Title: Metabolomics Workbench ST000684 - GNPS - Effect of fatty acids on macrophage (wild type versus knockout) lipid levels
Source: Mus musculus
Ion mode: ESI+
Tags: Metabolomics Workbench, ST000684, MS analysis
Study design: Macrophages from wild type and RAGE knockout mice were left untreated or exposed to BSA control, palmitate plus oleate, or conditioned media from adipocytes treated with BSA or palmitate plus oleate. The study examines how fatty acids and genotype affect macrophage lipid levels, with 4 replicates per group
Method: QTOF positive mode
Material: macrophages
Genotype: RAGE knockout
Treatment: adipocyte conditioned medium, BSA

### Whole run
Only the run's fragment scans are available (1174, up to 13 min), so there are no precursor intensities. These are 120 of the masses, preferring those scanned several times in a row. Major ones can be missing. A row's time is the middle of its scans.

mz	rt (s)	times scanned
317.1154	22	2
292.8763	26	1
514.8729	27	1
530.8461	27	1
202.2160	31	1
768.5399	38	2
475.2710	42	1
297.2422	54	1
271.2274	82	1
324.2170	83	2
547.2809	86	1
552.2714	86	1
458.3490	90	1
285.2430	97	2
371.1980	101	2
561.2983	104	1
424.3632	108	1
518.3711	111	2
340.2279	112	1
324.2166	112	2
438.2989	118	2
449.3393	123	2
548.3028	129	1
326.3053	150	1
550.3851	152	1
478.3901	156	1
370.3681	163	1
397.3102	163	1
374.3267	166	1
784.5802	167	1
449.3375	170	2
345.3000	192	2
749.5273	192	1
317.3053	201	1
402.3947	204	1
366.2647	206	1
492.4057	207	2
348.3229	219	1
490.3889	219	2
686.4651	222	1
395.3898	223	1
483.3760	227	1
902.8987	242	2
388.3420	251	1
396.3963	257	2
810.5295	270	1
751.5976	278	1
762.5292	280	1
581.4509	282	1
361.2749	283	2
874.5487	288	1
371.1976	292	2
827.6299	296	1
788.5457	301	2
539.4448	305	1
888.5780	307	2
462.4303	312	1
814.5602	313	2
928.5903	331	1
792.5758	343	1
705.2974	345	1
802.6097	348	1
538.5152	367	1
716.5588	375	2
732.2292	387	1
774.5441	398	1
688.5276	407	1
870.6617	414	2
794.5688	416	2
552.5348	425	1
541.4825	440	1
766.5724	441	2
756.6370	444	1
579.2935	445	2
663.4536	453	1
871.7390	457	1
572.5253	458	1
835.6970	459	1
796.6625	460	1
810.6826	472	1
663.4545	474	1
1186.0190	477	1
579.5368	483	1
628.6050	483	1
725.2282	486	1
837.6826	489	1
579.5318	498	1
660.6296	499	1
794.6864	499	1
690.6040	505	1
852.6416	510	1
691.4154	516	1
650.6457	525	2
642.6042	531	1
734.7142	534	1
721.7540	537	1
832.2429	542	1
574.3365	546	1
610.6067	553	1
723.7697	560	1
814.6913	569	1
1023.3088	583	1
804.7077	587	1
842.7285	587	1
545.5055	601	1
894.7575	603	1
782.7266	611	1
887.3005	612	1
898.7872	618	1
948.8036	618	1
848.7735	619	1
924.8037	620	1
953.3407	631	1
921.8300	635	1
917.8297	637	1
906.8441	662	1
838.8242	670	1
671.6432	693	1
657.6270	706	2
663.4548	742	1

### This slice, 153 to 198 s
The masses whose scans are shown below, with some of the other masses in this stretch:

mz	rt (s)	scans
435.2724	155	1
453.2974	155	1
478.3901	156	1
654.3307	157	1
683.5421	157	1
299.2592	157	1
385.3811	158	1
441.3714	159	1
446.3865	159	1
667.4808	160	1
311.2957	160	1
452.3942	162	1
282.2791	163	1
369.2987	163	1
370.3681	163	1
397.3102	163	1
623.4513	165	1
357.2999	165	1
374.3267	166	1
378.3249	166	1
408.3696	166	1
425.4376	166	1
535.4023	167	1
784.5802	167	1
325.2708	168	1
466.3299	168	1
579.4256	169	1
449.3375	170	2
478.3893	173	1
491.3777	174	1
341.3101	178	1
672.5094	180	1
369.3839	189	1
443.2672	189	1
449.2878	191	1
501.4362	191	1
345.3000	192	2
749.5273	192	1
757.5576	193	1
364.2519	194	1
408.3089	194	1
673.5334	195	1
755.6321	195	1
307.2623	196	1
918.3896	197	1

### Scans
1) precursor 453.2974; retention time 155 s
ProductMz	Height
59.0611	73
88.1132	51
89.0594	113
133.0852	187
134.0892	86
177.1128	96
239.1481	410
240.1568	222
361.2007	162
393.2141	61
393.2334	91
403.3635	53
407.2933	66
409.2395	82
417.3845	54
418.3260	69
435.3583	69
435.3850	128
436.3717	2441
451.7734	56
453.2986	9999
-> Tentative composition C27H42NaO4+. Another ion of the same compound would help confirm this.

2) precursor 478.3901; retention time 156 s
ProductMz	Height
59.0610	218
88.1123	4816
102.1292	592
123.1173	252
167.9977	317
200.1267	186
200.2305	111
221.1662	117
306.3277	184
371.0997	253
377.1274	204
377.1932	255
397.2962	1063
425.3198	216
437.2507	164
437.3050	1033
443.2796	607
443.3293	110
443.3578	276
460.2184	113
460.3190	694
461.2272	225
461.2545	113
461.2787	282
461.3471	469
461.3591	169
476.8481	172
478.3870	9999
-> Tentative composition C29H52NO4+. Confidence 0.80. Likely class: Steroids and steroid derivatives.

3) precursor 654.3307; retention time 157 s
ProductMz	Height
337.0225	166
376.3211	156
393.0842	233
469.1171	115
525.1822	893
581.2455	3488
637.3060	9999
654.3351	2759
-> Tentatively CC(C)(C)c1ccc(OP2(=O)OCC3(CO2)COP(=O)(Oc2ccc(C(C)(C)C)cc2C(C)(C)C)OC3)c(C(C)(C)C)c1 (C33H50O8P2, [M+NH4]+). Confidence 0.63.
Ranked candidates for C33H50O8P2 [M+NH4]+: CC(C)(C)c1ccc(OP2(=O)OCC3(CO2)COP(=O)(Oc2ccc(C(C)(C)C)cc2C(C)(C)C)OC3)c(C(C)(C)C)c1 (0.63); none of these (0.37)

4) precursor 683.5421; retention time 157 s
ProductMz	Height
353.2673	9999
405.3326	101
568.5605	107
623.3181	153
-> Tentative composition C38H76NaO8+. This scan alone may not settle the call. Confidence 0.71.

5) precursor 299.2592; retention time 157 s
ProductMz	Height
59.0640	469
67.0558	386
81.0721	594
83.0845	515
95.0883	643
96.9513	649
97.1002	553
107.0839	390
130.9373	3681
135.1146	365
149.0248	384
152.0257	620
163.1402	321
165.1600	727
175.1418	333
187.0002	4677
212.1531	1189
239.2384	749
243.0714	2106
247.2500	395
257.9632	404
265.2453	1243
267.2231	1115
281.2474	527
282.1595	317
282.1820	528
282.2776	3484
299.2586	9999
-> Mass differences fit H2O to 281.2474, C2H4O2 to 239.2384. Tentative composition C18H35O3+. This scan alone may not settle the call. Some main peaks are unassigned, so the spectrum may be mixed.

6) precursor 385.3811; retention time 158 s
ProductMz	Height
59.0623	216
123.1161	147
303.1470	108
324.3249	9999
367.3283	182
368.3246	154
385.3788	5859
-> Tentative formulas, best first: C23H49N2O2+, score 0.16.

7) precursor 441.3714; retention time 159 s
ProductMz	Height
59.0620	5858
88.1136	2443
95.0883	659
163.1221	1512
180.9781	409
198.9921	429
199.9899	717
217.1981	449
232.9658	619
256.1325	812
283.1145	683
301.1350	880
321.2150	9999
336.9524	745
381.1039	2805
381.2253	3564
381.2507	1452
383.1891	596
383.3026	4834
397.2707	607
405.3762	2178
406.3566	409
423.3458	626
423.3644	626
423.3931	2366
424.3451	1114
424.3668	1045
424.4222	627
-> Mass differences fit NH3 to 424.3451. Fragments with one fitting formula: 163.1221 C10H15N2+.

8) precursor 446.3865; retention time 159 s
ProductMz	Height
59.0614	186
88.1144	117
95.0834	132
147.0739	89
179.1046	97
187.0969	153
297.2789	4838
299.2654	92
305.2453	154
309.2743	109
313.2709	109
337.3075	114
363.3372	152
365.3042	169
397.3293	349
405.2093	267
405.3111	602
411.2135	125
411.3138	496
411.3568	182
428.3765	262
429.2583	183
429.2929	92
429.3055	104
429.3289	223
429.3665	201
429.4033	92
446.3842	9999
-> Tentative formulas, best first: C25H52NO5+, score 0.68. If right, neutral C25H51NO5, [M+H]+.

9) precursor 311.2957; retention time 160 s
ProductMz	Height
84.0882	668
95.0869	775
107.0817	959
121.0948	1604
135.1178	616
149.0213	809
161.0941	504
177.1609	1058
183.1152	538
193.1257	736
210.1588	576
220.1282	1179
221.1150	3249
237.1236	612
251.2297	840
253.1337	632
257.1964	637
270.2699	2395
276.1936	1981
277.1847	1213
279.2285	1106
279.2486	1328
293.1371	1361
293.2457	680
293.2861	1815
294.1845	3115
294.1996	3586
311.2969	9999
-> Fragments with one fitting formula: 107.0817 C3H11N2O2+.

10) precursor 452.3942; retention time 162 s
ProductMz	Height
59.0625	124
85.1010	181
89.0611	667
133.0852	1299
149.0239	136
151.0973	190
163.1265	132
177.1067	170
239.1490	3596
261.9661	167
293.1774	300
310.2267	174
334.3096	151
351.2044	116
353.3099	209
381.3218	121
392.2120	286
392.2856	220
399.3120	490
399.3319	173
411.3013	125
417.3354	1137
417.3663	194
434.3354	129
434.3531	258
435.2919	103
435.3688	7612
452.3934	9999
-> [M+NH4]+ of C24H50O6; a weak lead is CCCCCCCCCCCCCCOCCOCCOCCOCCOCCO or something close to it. Confidence 0.57. Likely class: Organooxygen compounds. This scan alone may not settle the call.

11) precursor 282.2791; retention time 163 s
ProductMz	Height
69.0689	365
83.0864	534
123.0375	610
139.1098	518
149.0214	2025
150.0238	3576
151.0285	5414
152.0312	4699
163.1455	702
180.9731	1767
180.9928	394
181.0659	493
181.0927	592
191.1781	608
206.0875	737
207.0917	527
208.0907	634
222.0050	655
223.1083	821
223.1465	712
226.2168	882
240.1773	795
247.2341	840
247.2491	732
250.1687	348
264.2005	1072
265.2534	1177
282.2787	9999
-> Mass differences fit C4H8 to 226.2168. Composition C18H36NO+; not identified further. This scan alone may not settle the call.

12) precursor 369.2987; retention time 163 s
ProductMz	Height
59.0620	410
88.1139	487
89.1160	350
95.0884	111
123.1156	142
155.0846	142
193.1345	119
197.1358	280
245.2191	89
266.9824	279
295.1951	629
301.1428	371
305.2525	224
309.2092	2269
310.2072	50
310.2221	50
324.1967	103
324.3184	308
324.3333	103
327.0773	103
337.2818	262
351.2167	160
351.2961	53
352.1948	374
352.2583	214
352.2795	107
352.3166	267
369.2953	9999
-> Tentative composition C20H42NaO4+. Another ion of the same compound would help confirm this.

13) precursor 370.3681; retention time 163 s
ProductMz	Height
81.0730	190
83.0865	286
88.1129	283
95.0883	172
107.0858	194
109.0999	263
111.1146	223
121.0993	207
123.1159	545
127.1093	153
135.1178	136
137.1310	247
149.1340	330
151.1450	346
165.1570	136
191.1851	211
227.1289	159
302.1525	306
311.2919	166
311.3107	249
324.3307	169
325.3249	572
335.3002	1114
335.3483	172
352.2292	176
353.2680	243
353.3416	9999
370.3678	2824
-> Mass differences fit NH3 to 353.3416. Composition C23H48NO2+; not identified further. This scan alone may not settle the call. Confidence 0.94.

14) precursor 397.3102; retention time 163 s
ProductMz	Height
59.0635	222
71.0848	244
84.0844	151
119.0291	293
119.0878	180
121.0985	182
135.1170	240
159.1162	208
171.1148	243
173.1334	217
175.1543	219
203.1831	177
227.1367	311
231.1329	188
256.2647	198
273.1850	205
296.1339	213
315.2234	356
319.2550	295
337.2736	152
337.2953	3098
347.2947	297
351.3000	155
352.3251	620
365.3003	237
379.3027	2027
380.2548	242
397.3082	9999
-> Tentative composition C27H41O2+.

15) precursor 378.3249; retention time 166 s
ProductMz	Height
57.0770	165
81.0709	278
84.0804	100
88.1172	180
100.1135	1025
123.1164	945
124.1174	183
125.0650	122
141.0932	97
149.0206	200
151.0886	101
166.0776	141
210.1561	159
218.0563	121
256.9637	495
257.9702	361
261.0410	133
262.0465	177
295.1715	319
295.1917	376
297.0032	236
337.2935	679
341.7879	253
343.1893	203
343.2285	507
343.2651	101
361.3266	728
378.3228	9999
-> Fragments with one fitting formula: 123.1164 C9H15+, 84.0804 C5H10N+.

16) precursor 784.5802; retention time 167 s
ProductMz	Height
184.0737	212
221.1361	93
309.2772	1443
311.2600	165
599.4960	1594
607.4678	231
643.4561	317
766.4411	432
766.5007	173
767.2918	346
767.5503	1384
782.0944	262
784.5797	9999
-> Mass differences fit NH3 to 767.5503. Ion C40H82NO13+, likely [M+NH4]+ of C40H78O13; structure open. This scan alone may not settle the call. Confidence 0.82.
Ranked candidates for C40H78O13 [M+NH4]+: CCCCCCCCC=CCCCCCCCC(=O)OCCOCCOCCOCCOCCOCCOCCOCCOCCOCCOCCO (in silico) (0.15); none of these (0.85)

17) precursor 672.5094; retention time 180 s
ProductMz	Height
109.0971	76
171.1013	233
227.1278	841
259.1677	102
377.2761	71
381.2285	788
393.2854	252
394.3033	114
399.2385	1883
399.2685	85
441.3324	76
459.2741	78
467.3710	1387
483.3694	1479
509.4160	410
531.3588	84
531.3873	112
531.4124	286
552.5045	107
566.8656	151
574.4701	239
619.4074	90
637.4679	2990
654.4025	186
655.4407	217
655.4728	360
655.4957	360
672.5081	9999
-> Tentative composition C37H70NO9+.

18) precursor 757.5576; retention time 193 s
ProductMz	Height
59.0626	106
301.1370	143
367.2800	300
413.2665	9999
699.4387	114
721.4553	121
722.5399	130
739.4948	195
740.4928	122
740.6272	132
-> Tentative formulas, best first: C41H77N2O10+, score 0.09.

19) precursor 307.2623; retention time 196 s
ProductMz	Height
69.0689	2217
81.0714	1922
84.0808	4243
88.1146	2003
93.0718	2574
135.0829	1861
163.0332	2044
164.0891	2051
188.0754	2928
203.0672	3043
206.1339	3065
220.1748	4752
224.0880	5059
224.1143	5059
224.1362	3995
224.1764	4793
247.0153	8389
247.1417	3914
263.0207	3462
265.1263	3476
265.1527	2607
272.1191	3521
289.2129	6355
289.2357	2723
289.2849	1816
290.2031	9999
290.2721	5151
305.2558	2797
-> Fragments with one fitting formula: 84.0808 C5H10N+.

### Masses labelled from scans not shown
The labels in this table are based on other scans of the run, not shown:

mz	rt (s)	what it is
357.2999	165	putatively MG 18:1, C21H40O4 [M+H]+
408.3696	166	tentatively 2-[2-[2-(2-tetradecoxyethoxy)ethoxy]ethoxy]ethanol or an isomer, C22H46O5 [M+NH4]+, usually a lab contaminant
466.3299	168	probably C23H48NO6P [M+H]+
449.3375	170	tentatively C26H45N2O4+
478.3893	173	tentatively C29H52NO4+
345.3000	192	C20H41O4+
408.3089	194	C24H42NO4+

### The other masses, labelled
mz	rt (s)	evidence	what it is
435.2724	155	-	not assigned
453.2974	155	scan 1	tentatively C27H42NaO4+
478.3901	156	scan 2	tentatively C29H52NO4+
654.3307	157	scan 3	tentatively CC(C)(C)c1ccc(OP2(=O)OCC3(CO2)COP(=O)(Oc2ccc(C(C)(C)C)cc2C(C)(C)C)OC3)c(C(C)(C)C)c1, C33H50O8P2 [M+NH4]+, usually a lab contaminant
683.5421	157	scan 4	tentatively C38H76NaO8+
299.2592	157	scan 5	tentatively C18H35O3+ (the spectrum may be mixed)
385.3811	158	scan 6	not assigned
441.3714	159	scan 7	not assigned
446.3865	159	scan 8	not assigned
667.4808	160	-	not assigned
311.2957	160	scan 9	not assigned
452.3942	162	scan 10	tentatively CCCCCCCCCCCCCCOCCOCCOCCOCCOCCO or an isomer, C24H50O6 [M+NH4]+, usually a lab contaminant
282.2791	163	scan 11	probably C18H36NO+
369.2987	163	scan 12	tentatively C20H42NaO4+
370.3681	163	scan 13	probably C23H48NO2+
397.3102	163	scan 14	tentatively C27H41O2+
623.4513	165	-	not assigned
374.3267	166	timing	probably [M+NH4]+ of the molecule that gives 357.2999 (putatively MG 18:1)
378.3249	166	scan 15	not assigned
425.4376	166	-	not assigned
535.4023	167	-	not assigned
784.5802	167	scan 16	probably C40H78O13 [M+NH4]+
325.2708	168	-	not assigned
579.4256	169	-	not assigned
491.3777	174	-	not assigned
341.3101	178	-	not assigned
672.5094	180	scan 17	tentatively C37H70NO9+
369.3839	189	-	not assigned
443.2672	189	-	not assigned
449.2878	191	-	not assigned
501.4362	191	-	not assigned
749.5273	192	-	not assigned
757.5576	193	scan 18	not assigned
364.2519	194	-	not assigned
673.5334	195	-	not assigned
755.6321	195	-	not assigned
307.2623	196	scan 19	not assigned
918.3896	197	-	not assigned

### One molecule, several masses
- At 165 s, 2 masses probably come from one molecule, putatively MG 18:1 (C21H40O4): 357.2999 [M+H]+ and 374.3267 [M+NH4]+.